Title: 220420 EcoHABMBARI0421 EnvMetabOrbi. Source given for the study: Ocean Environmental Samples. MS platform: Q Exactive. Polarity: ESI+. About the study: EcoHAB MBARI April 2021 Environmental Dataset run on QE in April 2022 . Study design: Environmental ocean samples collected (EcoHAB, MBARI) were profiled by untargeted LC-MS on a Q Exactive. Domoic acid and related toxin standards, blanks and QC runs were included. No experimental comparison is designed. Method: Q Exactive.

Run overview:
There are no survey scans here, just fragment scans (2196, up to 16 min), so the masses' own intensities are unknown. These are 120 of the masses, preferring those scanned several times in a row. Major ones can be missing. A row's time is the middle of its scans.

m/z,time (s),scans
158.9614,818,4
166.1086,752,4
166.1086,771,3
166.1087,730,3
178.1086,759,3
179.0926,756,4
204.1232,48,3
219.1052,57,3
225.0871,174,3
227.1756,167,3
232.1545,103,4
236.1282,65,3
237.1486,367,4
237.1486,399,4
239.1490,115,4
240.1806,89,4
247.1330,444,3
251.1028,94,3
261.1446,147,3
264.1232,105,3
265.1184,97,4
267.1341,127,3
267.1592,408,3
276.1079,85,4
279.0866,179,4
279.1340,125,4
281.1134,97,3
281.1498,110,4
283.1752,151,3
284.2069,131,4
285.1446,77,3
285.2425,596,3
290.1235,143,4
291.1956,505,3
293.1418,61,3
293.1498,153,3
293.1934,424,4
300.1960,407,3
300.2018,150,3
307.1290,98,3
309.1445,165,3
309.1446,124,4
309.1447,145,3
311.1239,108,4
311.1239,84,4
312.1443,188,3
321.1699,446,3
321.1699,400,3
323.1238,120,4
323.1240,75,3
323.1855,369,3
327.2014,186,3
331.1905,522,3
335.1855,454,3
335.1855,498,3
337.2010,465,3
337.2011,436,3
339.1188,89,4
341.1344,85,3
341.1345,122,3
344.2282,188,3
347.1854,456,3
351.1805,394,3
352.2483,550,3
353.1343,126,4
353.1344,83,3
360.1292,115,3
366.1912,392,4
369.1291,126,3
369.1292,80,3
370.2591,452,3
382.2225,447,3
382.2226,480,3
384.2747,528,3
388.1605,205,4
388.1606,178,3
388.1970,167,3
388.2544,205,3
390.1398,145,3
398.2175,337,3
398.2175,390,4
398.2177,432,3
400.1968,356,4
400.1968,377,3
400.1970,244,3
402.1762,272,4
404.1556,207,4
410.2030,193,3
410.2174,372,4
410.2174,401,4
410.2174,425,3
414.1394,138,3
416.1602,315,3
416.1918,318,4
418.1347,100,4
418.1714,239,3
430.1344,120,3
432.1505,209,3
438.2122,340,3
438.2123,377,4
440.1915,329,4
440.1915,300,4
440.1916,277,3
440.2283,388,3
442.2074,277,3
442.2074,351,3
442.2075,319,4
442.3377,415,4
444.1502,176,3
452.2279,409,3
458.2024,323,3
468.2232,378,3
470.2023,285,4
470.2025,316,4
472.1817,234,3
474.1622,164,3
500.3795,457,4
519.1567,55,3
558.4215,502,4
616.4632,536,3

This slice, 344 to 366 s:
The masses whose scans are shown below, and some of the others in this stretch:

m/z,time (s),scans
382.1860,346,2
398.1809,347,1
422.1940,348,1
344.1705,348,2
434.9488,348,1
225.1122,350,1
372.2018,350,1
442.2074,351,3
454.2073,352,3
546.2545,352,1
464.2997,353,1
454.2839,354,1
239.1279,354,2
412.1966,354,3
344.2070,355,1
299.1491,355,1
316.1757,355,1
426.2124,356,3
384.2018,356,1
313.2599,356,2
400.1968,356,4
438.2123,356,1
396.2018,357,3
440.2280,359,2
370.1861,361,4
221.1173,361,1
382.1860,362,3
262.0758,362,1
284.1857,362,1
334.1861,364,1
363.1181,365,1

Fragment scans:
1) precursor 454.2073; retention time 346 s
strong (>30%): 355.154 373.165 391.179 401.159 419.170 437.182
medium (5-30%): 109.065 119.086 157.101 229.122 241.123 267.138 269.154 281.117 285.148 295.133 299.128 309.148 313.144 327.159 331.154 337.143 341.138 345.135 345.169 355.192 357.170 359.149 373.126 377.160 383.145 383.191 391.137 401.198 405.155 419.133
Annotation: Likely formula C22H28O9 ([M+NH4]+, ion C22H32NO9+).
Peak formulas, by exact mass: 109.065: C7H9O+; 119.086: C9H11+; 157.101: C12H13+; 229.122: C15H17O2+; 241.123: C16H17O2+; 269.154: C18H21O2+ loss of C4H11NO7; 285.148: C18H21O3+ loss of C4H11NO6; 295.133: C19H19O3+; 309.148: C20H21O3+; 313.144: C19H21O4+; 327.159: C20H23O4+; 331.154: C19H23O5+ loss of C3H9NO4; 337.143: C21H21O4+; 341.138: C20H21O5+; 345.169: C20H25O5+ loss of C2H7NO4; 355.154: C21H23O5+; 357.170: C21H25O5+; 359.149: C20H23O6+; 373.165: C21H25O6+; 377.160: C20H25O7+ loss of C2H7NO2; 401.159: C22H25O7+ loss of 2 H2O + NH3; 405.155: C21H25O8+; 419.170: C22H27O8+ loss of H2O + NH3; 437.182: C22H29O9+ loss of NH3

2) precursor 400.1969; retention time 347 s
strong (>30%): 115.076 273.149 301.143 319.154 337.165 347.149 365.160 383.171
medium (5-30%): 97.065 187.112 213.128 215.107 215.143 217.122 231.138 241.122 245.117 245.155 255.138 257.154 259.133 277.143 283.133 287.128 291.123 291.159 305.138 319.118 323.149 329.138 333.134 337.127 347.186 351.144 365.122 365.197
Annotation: Likely formula C19H26O8 ([M+NH4]+, ion C19H30NO8+).
Peak formulas, by exact mass: 97.065: C6H9O+; 115.076: C6H11O2+; 187.112: C13H15O+; 213.128: C15H17O+; 215.107: C14H15O2+; 215.143: C15H19O+ loss of C4H11NO7; 217.122: C14H17O2+ loss of C5H13NO6; 231.138: C15H19O2+ loss of C4H11NO6; 241.122: C16H17O2+; 245.155: C16H21O2+ loss of C3H9NO6; 255.138: C17H19O2+; 257.154: C17H21O2+; 259.133: C16H19O3+; 273.149: C17H21O3+; 277.143: C16H21O4+ loss of C3H9NO4; 283.133: C18H19O3+; 287.128: C17H19O4+; 291.123: C16H19O5+; 291.159: C17H23O4+ loss of C2H7NO4; 301.143: C18H21O4+; 305.138: C17H21O5+; 319.118: C17H19O6+; 319.154: C18H23O5+; 323.149: C17H23O6+ loss of C2H7NO2; 329.138: C19H21O5+; 333.134: C18H21O6+; 337.165: C18H25O6+ loss of CH5NO2; 347.149: C19H23O6+ loss of 2 H2O + NH3; 351.144: C18H23O7+; 365.160: C19H25O7+ loss of H2O + NH3; 383.171: C19H27O8+ loss of NH3

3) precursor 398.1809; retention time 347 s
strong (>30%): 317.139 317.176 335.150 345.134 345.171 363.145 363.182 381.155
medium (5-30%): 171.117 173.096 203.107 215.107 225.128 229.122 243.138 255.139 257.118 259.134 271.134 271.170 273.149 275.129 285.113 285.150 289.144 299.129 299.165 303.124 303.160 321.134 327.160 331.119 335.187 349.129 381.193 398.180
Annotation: Likely formula C19H24O8 ([M+NH4]+, ion C19H28NO8+).
Peak formulas, by exact mass: 171.117: C13H15+; 173.096: C12H13O+; 203.107: C13H15O2+ loss of C6H13NO6; 215.107: C14H15O2+ loss of C5H13NO6; 225.128: C16H17O+; 229.122: C15H17O2+ loss of C4H11NO6; 243.138: C16H19O2+ loss of C3H9NO6; 255.139: C17H19O2+; 257.118: C16H17O3+; 259.134: C16H19O3+ loss of C3H9NO5; 271.134: C17H19O3+; 271.170: C18H23O2+ loss of CH5NO6; 273.149: C17H21O3+ loss of C2H7NO5; 275.129: C16H19O4+ loss of C3H9NO4; 285.150: C18H21O3+; 289.144: C17H21O4+ loss of C2H7NO4; 299.129: C18H19O4+; 303.124: C17H19O5+; 303.160: C18H23O4+ loss of CH5NO4; 317.139: C18H21O5+; 321.134: C17H21O6+ loss of C2H7NO2; 331.119: C18H19O6+; 335.150: C18H23O6+ loss of CH5NO2; 345.134: C19H21O6+ loss of 2 H2O + NH3; 349.129: C18H21O7+; 363.145: C19H23O7+ loss of H2O + NH3; 381.155: C19H25O8+ loss of NH3; 398.180: C19H28NO8+ (precursor)

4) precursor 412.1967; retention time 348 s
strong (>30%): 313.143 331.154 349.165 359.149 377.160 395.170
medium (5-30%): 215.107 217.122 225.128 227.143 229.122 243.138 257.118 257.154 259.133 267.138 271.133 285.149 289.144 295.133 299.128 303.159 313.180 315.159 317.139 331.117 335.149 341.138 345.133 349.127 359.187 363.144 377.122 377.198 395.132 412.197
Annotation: Likely formula C20H26O8 ([M+NH4]+, ion C20H30NO8+).
Peak formulas, by exact mass: 215.107: C14H15O2+ loss of C6H15NO6; 217.122: C14H17O2+ loss of C6H13NO6; 225.128: C16H17O+; 227.143: C16H19O+ loss of C4H11NO7; 229.122: C15H17O2+ loss of C5H13NO6; 243.138: C16H19O2+ loss of C4H11NO6; 257.154: C17H21O2+ loss of C3H9NO6; 259.133: C16H19O3+ loss of C4H11NO5; 267.138: C18H19O2+; 271.133: C17H19O3+; 285.149: C18H21O3+; 289.144: C17H21O4+ loss of C3H9NO4; 295.133: C19H19O3+; 299.128: C18H19O4+; 303.159: C18H23O4+ loss of C2H7NO4; 313.143: C19H21O4+; 315.159: C19H23O4+; 317.139: C18H21O5+; 331.117: C18H19O6+; 331.154: C19H23O5+; 335.149: C18H23O6+ loss of C2H7NO2; 341.138: C20H21O5+; 345.133: C19H21O6+; 349.127: C18H21O7+; 349.165: C19H25O6+ loss of CH5NO2; 359.149: C20H23O6+ loss of 2 H2O + NH3; 363.144: C19H23O7+; 377.160: C20H25O7+ loss of H2O + NH3; 395.170: C20H27O8+ loss of NH3; 412.197: C20H30NO8+ (precursor)

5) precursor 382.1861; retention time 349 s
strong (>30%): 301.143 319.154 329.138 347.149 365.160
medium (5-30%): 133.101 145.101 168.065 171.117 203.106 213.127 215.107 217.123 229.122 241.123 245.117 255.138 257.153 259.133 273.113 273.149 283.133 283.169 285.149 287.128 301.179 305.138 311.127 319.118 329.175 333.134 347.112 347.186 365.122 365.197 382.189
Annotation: Likely formula C19H24O7 ([M+NH4]+, ion C19H28NO7+).
Peak formulas, by exact mass: 133.101: C10H13+; 145.101: C11H13+; 168.065: C8H10NO3+; 171.117: C13H15+; 203.106: C13H15O2+ loss of C6H13NO5; 213.127: C15H17O+ loss of C4H11NO6; 215.107: C14H15O2+ loss of C5H13NO5; 217.123: C14H17O2+ loss of C5H11NO5; 229.122: C15H17O2+ loss of C4H11NO5; 241.123: C16H17O2+; 245.117: C15H17O3+ loss of C4H11NO4; 255.138: C17H19O2+; 257.153: C17H21O2+ loss of C2H7NO5; 259.133: C16H19O3+ loss of C3H9NO4; 273.113: C16H17O4+; 273.149: C17H21O3+ loss of C2H7NO4; 283.133: C18H19O3+; 285.149: C18H21O3+; 287.128: C17H19O4+; 301.143: C18H21O4+; 305.138: C17H21O5+ loss of C2H7NO2; 311.127: C19H19O4+; 319.118: C17H19O6+; 319.154: C18H23O5+ loss of CH5NO2; 329.138: C19H21O5+ loss of 2 H2O + NH3; 333.134: C18H21O6+; 347.149: C19H23O6+ loss of H2O + NH3; 365.160: C19H25O7+ loss of NH3; 382.189: C19H28NO7+ (precursor)

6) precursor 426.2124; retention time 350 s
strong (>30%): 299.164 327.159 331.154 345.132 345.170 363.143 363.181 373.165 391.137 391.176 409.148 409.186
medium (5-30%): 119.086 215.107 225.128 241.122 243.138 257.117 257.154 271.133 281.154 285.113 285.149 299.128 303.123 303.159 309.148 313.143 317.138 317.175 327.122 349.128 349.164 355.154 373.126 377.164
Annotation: Likely formula C21H28O8 ([M+NH4]+, ion C21H32NO8+).
Peak formulas, by exact mass: 119.086: C9H11+; 215.107: C14H15O2+; 225.128: C16H17O+; 243.138: C16H19O2+ loss of C5H13NO6; 257.154: C17H21O2+ loss of C4H11NO6; 281.154: C19H21O2+; 285.149: C18H21O3+; 299.128: C18H19O4+; 299.164: C19H23O3+; 303.159: C18H23O4+ loss of C3H9NO4; 309.148: C20H21O3+; 313.143: C19H21O4+; 317.138: C18H21O5+; 317.175: C19H25O4+ loss of C2H7NO4; 327.122: C19H19O5+; 327.159: C20H23O4+; 331.154: C19H23O5+; 345.170: C20H25O5+; 349.128: C18H21O7+; 349.164: C19H25O6+ loss of C2H7NO2; 355.154: C21H23O5+; 363.143: C19H23O7+; 363.181: C20H27O6+ loss of CH5NO2; 373.165: C21H25O6+ loss of 2 H2O + NH3; 391.176: C21H27O7+ loss of H2O + NH3; 409.186: C21H29O8+ loss of NH3

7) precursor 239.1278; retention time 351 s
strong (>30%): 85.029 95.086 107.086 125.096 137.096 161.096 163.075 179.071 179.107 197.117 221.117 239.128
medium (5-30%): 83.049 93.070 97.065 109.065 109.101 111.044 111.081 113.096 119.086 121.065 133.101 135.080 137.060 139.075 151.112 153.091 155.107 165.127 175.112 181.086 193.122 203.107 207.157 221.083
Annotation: Composition C13H19O4+; not identified further.
Peak formulas, by exact mass: 83.049: C5H7O+ loss of C8H12O3; 85.029: C4H5O2+ loss of C9H14O2; 93.070: C7H9+ loss of C6H10O4; 95.086: C7H11+ loss of C6H8O4; 97.065: C6H9O+ loss of C7H10O3; 107.086: C8H11+ loss of C5H8O4; 109.065: C7H9O+ loss of C6H10O3; 109.101: C8H13+ loss of C5H6O4; 111.044: C6H7O2+ loss of C7H12O2; 111.081: C7H11O+ loss of C6H8O3; 113.096: C7H13O+ loss of C6H6O3; 119.086: C9H11+ loss of C4H8O4; 121.065: C8H9O+ loss of C5H10O3; 125.096: C8H13O+ loss of C5H6O3; 133.101: C10H13+ loss of C3H6O4; 135.080: C9H11O+ loss of C4H8O3; 137.060: C8H9O2+ loss of C5H10O2; 137.096: C9H13O+ loss of C4H6O3; 139.075: C8H11O2+ loss of C5H8O2; 151.112: C10H15O+ loss of C3H4O3; 153.091: C9H13O2+ loss of C4H6O2; 155.107: C9H15O2+ loss of C4H4O2; 161.096: C11H13O+ loss of C2H6O3; 163.075: C10H11O2+ loss of C3H8O2; 165.127: C11H17O+ loss of C2H2O3; 175.112: C12H15O+ loss of CH2O2 + H2O; 179.071: C10H11O3+ loss of C3H8O; 179.107: C11H15O2+ loss of C2H4O2; 181.086: C10H13O3+ loss of C3H6O; 193.122: C12H17O2+ loss of CH2O2; 197.117: C11H17O3+ loss of C2H2O; 203.107: C13H15O2+ loss of 2 H2O; 221.117: C13H17O3+ loss of H2O; 239.128: C13H19O4+ (precursor)

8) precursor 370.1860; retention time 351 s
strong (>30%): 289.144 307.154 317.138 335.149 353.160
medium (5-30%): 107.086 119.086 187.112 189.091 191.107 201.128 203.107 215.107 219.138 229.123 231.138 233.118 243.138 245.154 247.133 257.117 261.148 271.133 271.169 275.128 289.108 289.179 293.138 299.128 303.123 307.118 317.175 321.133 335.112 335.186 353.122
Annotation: Likely formula C18H24O7 ([M+NH4]+, ion C18H28NO7+).
Peak formulas, by exact mass: 107.086: C8H11+; 119.086: C9H11+; 187.112: C13H15O+ loss of C5H13NO6; 189.091: C12H13O2+ loss of C6H15NO5; 191.107: C12H15O2+ loss of C6H13NO5; 201.128: C14H17O+ loss of C4H11NO6; 203.107: C13H15O2+ loss of C5H13NO5; 219.138: C14H19O2+ loss of C4H9NO5; 229.123: C15H17O2+; 231.138: C15H19O2+ loss of C3H9NO5; 233.118: C14H17O3+ loss of C4H11NO4; 243.138: C16H19O2+; 245.154: C16H21O2+ loss of C2H7NO5; 247.133: C15H19O3+ loss of C3H9NO4; 257.117: C16H17O3+; 261.148: C16H21O3+ loss of C2H7NO4; 271.133: C17H19O3+; 275.128: C16H19O4+; 289.108: C16H17O5+; 289.144: C17H21O4+; 293.138: C16H21O5+ loss of C2H7NO2; 299.128: C18H19O4+; 303.123: C17H19O5+; 307.118: C16H19O6+; 307.154: C17H23O5+ loss of CH5NO2; 317.138: C18H21O5+ loss of 2 H2O + NH3; 321.133: C17H21O6+; 335.149: C18H23O6+ loss of H2O + NH3; 353.160: C18H25O7+ loss of NH3

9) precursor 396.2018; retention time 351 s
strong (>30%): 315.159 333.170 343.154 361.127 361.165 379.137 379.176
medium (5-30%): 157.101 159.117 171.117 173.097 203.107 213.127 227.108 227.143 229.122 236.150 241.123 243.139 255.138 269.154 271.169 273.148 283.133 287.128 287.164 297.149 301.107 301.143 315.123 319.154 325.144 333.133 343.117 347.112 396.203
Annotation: Likely formula C20H26O7 ([M+NH4]+, ion C20H30NO7+).
Peak formulas, by exact mass: 157.101: C12H13+; 159.117: C12H15+; 171.117: C13H15+; 173.097: C12H13O+; 203.107: C13H15O2+ loss of C7H15NO5; 227.143: C16H19O+ loss of C4H11NO6; 229.122: C15H17O2+ loss of C5H13NO5; 236.150: C10H22NO5+ loss of C10H8O2; 243.139: C16H19O2+ loss of C4H11NO5; 255.138: C17H19O2+; 269.154: C18H21O2+; 271.169: C18H23O2+ loss of C2H7NO5; 273.148: C17H21O3+ loss of C3H9NO4; 283.133: C18H19O3+; 287.128: C17H19O4+; 287.164: C18H23O3+ loss of C2H7NO4; 297.149: C19H21O3+; 301.107: C17H17O5+; 301.143: C18H21O4+; 315.123: C18H19O5+; 315.159: C19H23O4+; 319.154: C18H23O5+ loss of C2H7NO2; 325.144: C20H21O4+; 333.133: C18H21O6+; 333.170: C19H25O5+ loss of CH5NO2; 343.154: C20H23O5+ loss of 2 H2O + NH3; 361.165: C20H25O6+ loss of H2O + NH3; 379.176: C20H27O7+ loss of NH3; 396.203: C20H30NO7+ (precursor)

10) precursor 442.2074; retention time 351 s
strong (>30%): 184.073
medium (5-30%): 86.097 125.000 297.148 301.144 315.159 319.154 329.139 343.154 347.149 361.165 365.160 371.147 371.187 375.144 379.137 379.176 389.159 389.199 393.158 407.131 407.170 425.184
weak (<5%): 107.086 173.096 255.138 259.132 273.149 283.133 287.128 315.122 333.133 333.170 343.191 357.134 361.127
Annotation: Formula only (level 4): ion C21H32NO9+; adduct uncertain.
Peak formulas, by exact mass: 107.086: C8H11+; 173.096: C12H13O+; 273.149: C17H21O3+ loss of C4H11NO6; 283.133: C18H19O3+; 297.148: C19H21O3+; 301.144: C18H21O4+; 315.122: C18H19O5+; 315.159: C19H23O4+; 319.154: C18H23O5+ loss of C3H9NO4; 329.139: C19H21O5+; 333.133: C18H21O6+; 333.170: C19H25O5+ loss of C2H7NO4; 343.154: C20H23O5+; 347.149: C19H23O6+; 357.134: C20H21O6+; 361.165: C20H25O6+; 365.160: C19H25O7+ loss of C2H7NO2; 375.144: C20H23O7+; 379.176: C20H27O7+ loss of CH5NO2; 389.159: C21H25O7+ loss of 2 H2O + NH3; 407.170: C21H27O8+ loss of H2O + NH3

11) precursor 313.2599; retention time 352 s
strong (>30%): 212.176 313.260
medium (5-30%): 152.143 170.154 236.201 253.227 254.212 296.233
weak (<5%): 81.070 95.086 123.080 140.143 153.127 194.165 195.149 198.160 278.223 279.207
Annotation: Likely formula C16H32N4O2 ([M+H]+, ion C16H33N4O2+).
Peak formulas, by exact mass: 81.070: C6H9+; 95.086: C7H11+; 123.080: C8H11O+ loss of C8H22N4O; 140.143: C9H18N+ loss of C7H15N3O2; 152.143: C10H18N+ loss of C6H15N3O2; 153.127: C10H17O+ loss of C6H16N4O; 170.154: C10H20NO+ loss of C6H13N3O; 194.165: C11H20N3+ loss of C5H13NO2; 195.149: C11H19N2O+ loss of C5H14N2O; 198.160: C10H20N3O+ loss of C6H13NO; 212.176: C11H22N3O+ loss of C5H11NO; 236.201: C15H26NO+ loss of CH7N3O; 253.227: C15H29N2O+ loss of CH4N2O; 254.212: C15H28NO2+ loss of CH5N3; 278.223: C16H28N3O+ loss of H2O + NH3; 296.233: C16H30N3O2+ loss of NH3; 313.260: C16H33N4O2+ (precursor)

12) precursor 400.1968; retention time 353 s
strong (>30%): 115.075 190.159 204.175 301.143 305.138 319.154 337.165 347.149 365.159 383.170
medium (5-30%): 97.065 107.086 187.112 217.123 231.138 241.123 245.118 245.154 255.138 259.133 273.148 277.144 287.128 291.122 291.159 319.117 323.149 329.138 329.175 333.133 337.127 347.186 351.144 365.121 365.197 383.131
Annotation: Composition C19H30NO8+; not identified further.
Peak formulas, by exact mass: 97.065: C6H9O+; 107.086: C8H11+; 115.075: C6H11O2+; 187.112: C13H15O+; 190.159: C13H20N+; 204.175: C14H22N+ loss of C5H8O8; 217.123: C14H17O2+ loss of C5H13NO6; 231.138: C15H19O2+ loss of C4H11NO6; 241.123: C16H17O2+; 245.154: C16H21O2+ loss of C3H9NO6; 255.138: C17H19O2+; 259.133: C16H19O3+; 273.148: C17H21O3+; 277.144: C16H21O4+ loss of C3H9NO4; 287.128: C17H19O4+; 291.122: C16H19O5+; 291.159: C17H23O4+ loss of C2H7NO4; 301.143: C18H21O4+; 305.138: C17H21O5+; 319.117: C17H19O6+; 319.154: C18H23O5+; 323.149: C17H23O6+ loss of C2H7NO2; 329.138: C19H21O5+; 333.133: C18H21O6+; 337.165: C18H25O6+ loss of CH5NO2; 347.149: C19H23O6+ loss of 2 H2O + NH3; 351.144: C18H23O7+; 365.159: C19H25O7+ loss of H2O + NH3; 383.170: C19H27O8+ loss of NH3

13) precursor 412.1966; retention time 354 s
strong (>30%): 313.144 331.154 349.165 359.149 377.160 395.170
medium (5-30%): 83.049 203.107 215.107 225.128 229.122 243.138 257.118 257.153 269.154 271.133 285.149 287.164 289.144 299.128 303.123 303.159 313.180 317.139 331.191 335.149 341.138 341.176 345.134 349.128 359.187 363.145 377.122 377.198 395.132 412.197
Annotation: Likely formula C20H26O8 ([M+NH4]+, ion C20H30NO8+).
Peak formulas, by exact mass: 83.049: C5H7O+; 203.107: C13H15O2+; 215.107: C14H15O2+ loss of C6H15NO6; 225.128: C16H17O+; 229.122: C15H17O2+ loss of C5H13NO6; 243.138: C16H19O2+ loss of C4H11NO6; 257.153: C17H21O2+ loss of C3H9NO6; 269.154: C18H21O2+; 271.133: C17H19O3+; 285.149: C18H21O3+; 287.164: C18H23O3+ loss of C2H7NO5; 289.144: C17H21O4+ loss of C3H9NO4; 299.128: C18H19O4+; 303.123: C17H19O5+; 303.159: C18H23O4+ loss of C2H7NO4; 313.144: C19H21O4+; 317.139: C18H21O5+; 331.154: C19H23O5+; 335.149: C18H23O6+ loss of C2H7NO2; 341.138: C20H21O5+; 345.134: C19H21O6+; 349.128: C18H21O7+; 349.165: C19H25O6+ loss of CH5NO2; 359.149: C20H23O6+ loss of 2 H2O + NH3; 363.145: C19H23O7+; 377.160: C20H25O7+ loss of H2O + NH3; 395.170: C20H27O8+ loss of NH3; 412.197: C20H30NO8+ (precursor)

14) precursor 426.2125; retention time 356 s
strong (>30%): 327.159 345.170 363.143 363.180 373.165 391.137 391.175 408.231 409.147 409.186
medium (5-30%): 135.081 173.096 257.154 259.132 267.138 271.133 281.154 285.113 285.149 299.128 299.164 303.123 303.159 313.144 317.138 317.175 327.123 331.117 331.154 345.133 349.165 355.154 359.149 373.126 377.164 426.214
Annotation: Likely formula C21H28O8 ([M+NH4]+, ion C21H32NO8+).
Peak formulas, by exact mass: 135.081: C9H11O+; 173.096: C12H13O+; 257.154: C17H21O2+ loss of C4H11NO6; 259.132: C16H19O3+ loss of C5H13NO5; 267.138: C18H19O2+; 281.154: C19H21O2+; 285.149: C18H21O3+; 299.128: C18H19O4+; 299.164: C19H23O3+; 303.159: C18H23O4+ loss of C3H9NO4; 313.144: C19H21O4+; 317.138: C18H21O5+; 317.175: C19H25O4+ loss of C2H7NO4; 327.123: C19H19O5+; 327.159: C20H23O4+; 331.117: C18H19O6+; 331.154: C19H23O5+; 345.133: C19H21O6+; 345.170: C20H25O5+; 349.165: C19H25O6+ loss of C2H7NO2; 355.154: C21H23O5+; 359.149: C20H23O6+; 363.143: C19H23O7+; 363.180: C20H27O6+ loss of CH5NO2; 373.165: C21H25O6+ loss of 2 H2O + NH3; 391.175: C21H27O7+ loss of H2O + NH3; 409.186: C21H29O8+ loss of NH3; 426.214: C21H32NO8+ (precursor)

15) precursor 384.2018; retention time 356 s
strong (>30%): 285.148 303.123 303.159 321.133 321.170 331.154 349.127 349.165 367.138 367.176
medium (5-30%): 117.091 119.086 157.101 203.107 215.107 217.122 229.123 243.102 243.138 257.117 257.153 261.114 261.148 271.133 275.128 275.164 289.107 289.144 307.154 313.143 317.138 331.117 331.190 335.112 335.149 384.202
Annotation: Likely formula C19H26O7 ([M+NH4]+, ion C19H30NO7+).
Peak formulas, by exact mass: 117.091: C6H13O2+; 119.086: C9H11+; 157.101: C12H13+; 203.107: C13H15O2+ loss of C6H15NO5; 217.122: C14H17O2+ loss of C5H13NO5; 243.138: C16H19O2+; 257.117: C16H17O3+; 257.153: C17H21O2+; 261.148: C16H21O3+ loss of C3H9NO4; 271.133: C17H19O3+; 275.128: C16H19O4+; 275.164: C17H23O3+ loss of C2H7NO4; 285.148: C18H21O3+; 289.107: C16H17O5+; 289.144: C17H21O4+; 303.123: C17H19O5+; 303.159: C18H23O4+; 307.154: C17H23O5+ loss of C2H7NO2; 313.143: C19H21O4+; 317.138: C18H21O5+; 321.133: C17H21O6+; 321.170: C18H25O5+ loss of CH5NO2; 331.154: C19H23O5+ loss of 2 H2O + NH3; 335.149: C18H23O6+; 349.165: C19H25O6+ loss of H2O + NH3; 367.176: C19H27O7+ loss of NH3; 384.202: C19H30NO7+ (precursor)

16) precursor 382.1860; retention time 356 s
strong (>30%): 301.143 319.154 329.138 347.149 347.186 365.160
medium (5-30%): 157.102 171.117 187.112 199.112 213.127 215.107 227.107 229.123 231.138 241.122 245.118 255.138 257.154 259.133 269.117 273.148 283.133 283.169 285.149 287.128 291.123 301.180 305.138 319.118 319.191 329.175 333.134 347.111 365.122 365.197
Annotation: Likely formula C19H24O7 ([M+NH4]+, ion C19H28NO7+).
Peak formulas, by exact mass: 157.102: C12H13+; 171.117: C13H15+; 187.112: C13H15O+ loss of C6H13NO6; 199.112: C14H15O+ loss of C5H13NO6; 213.127: C15H17O+ loss of C4H11NO6; 215.107: C14H15O2+ loss of C5H13NO5; 229.123: C15H17O2+ loss of C4H11NO5; 231.138: C15H19O2+ loss of C4H9NO5; 241.122: C16H17O2+; 245.118: C15H17O3+ loss of C4H11NO4; 255.138: C17H19O2+; 257.154: C17H21O2+ loss of C2H7NO5; 259.133: C16H19O3+ loss of C3H9NO4; 269.117: C17H17O3+; 273.148: C17H21O3+ loss of C2H7NO4; 283.133: C18H19O3+; 285.149: C18H21O3+; 287.128: C17H19O4+; 291.123: C16H19O5+ loss of C3H9NO2; 301.143: C18H21O4+; 305.138: C17H21O5+ loss of C2H7NO2; 319.118: C17H19O6+; 319.154: C18H23O5+ loss of CH5NO2; 329.138: C19H21O5+ loss of 2 H2O + NH3; 333.134: C18H21O6+; 347.149: C19H23O6+ loss of H2O + NH3; 365.160: C19H25O7+ loss of NH3

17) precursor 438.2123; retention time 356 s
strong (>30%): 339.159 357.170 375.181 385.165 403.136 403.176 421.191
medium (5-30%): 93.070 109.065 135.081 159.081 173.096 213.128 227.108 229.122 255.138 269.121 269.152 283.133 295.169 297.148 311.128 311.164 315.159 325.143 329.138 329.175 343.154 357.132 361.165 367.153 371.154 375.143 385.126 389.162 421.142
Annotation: Likely formula C22H28O8 ([M+NH4]+, ion C22H32NO8+).
Peak formulas, by exact mass: 93.070: C7H9+; 109.065: C7H9O+; 135.081: C9H11O+; 159.081: C11H11O+; 173.096: C12H13O+; 213.128: C15H17O+; 229.122: C15H17O2+; 255.138: C17H19O2+ loss of C5H13NO6; 295.169: C20H23O2+; 297.148: C19H21O3+; 311.128: C19H19O4+; 311.164: C20H23O3+; 315.159: C19H23O4+ loss of C3H9NO4; 325.143: C20H21O4+; 329.138: C19H21O5+; 329.175: C20H25O4+ loss of C2H7NO4; 339.159: C21H23O4+; 343.154: C20H23O5+; 357.170: C21H25O5+; 361.165: C20H25O6+ loss of C2H7NO2; 375.181: C21H27O6+ loss of CH5NO2; 385.165: C22H25O6+ loss of 2 H2O + NH3; 403.176: C22H27O7+ loss of H2O + NH3

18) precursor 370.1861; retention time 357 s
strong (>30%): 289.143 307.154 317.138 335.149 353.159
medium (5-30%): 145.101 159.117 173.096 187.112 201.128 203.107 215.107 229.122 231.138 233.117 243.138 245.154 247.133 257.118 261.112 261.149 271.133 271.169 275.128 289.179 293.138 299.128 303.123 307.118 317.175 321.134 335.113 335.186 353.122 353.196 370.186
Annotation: Likely formula C18H24O7 ([M+NH4]+, ion C18H28NO7+).
Peak formulas, by exact mass: 145.101: C11H13+; 159.117: C12H15+; 173.096: C12H13O+ loss of C6H15NO6; 187.112: C13H15O+ loss of C5H13NO6; 201.128: C14H17O+ loss of C4H11NO6; 203.107: C13H15O2+ loss of C5H13NO5; 229.122: C15H17O2+; 231.138: C15H19O2+ loss of C3H9NO5; 233.117: C14H17O3+ loss of C4H11NO4; 243.138: C16H19O2+; 245.154: C16H21O2+ loss of C2H7NO5; 247.133: C15H19O3+ loss of C3H9NO4; 257.118: C16H17O3+; 261.112: C15H17O4+; 261.149: C16H21O3+ loss of C2H7NO4; 271.133: C17H19O3+; 275.128: C16H19O4+; 289.143: C17H21O4+; 293.138: C16H21O5+ loss of C2H7NO2; 299.128: C18H19O4+; 303.123: C17H19O5+; 307.118: C16H19O6+; 307.154: C17H23O5+ loss of CH5NO2; 317.138: C18H21O5+ loss of 2 H2O + NH3; 321.134: C17H21O6+; 335.149: C18H23O6+ loss of H2O + NH3; 353.159: C18H25O7+ loss of NH3; 370.186: C18H28NO7+ (precursor)

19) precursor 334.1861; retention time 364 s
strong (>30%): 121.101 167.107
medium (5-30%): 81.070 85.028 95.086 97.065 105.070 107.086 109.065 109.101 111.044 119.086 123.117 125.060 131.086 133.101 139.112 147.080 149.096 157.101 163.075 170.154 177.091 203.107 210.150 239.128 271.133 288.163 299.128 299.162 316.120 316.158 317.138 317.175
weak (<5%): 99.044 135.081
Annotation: Likely formula C15H24O7 ([M+NH4]+, ion C15H28NO7+).
Peak formulas, by exact mass: 81.070: C6H9+; 85.028: C4H5O2+; 95.086: C7H11+; 97.065: C6H9O+; 99.044: C5H7O2+; 105.070: C8H9+; 107.086: C8H11+; 109.065: C7H9O+; 109.101: C8H13+; 111.044: C6H7O2+; 119.086: C9H11+; 121.101: C9H13+; 123.117: C9H15+; 125.060: C7H9O2+; 131.086: C10H11+; 133.101: C10H13+; 135.081: C9H11O+; 139.112: C9H15O+ loss of C6H13NO6; 147.080: C10H11O+; 149.096: C10H13O+; 157.101: C12H13+; 163.075: C10H11O2+; 167.107: C10H15O2+ loss of C5H13NO5; 170.154: C10H20NO+ loss of C5H8O6; 177.091: C11H13O2+; 203.107: C13H15O2+; 210.150: C12H20NO2+ loss of C3H8O5; 239.128: C13H19O4+

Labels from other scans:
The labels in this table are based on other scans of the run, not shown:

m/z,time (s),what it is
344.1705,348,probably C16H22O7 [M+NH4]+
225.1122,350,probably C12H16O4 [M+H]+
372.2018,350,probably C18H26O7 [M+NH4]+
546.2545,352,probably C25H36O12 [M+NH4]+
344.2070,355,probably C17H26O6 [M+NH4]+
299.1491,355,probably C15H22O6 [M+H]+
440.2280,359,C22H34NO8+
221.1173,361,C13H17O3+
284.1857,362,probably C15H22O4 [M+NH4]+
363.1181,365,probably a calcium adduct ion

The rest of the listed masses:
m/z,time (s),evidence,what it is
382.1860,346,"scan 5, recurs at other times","probably C19H24O7 [M+NH4]+ (perhaps background, or a peak's tail)"
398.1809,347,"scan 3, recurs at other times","probably C19H24O8 [M+NH4]+ (perhaps background, or a peak's tail)"
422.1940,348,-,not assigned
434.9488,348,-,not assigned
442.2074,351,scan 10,C21H32NO9+
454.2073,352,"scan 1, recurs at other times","probably C22H28O9 [M+NH4]+ (perhaps background, or a peak's tail)"
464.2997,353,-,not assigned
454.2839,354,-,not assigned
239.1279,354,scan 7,C13H19O4+
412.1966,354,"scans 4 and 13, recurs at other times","probably C20H26O8 [M+NH4]+ (perhaps background, or a peak's tail)"
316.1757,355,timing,probably [M+NH4]+ of the molecule that gives 299.1491 (C15H22O6)
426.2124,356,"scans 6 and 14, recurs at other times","probably C21H28O8 [M+NH4]+ (perhaps background, or a peak's tail)"
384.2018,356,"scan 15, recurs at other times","probably C19H26O7 [M+NH4]+ (perhaps background, or a peak's tail)"
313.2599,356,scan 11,probably C16H32N4O2 [M+H]+
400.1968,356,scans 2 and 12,probably C19H26O8 [M+NH4]+
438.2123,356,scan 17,probably C22H28O8 [M+NH4]+
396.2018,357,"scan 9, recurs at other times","probably C20H26O7 [M+NH4]+ (perhaps background, or a peak's tail)"
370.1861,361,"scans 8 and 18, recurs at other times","probably C18H24O7 [M+NH4]+ (perhaps background, or a peak's tail)"
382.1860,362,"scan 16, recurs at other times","probably C19H24O7 [M+NH4]+ (perhaps background, or a peak's tail)"
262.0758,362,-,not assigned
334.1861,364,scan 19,probably C15H24O7 [M+NH4]+

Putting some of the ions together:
- At 355 s, 2 masses probably come from one molecule, C15H22O6: 299.1491 [M+H]+ and 316.1757 [M+NH4]+.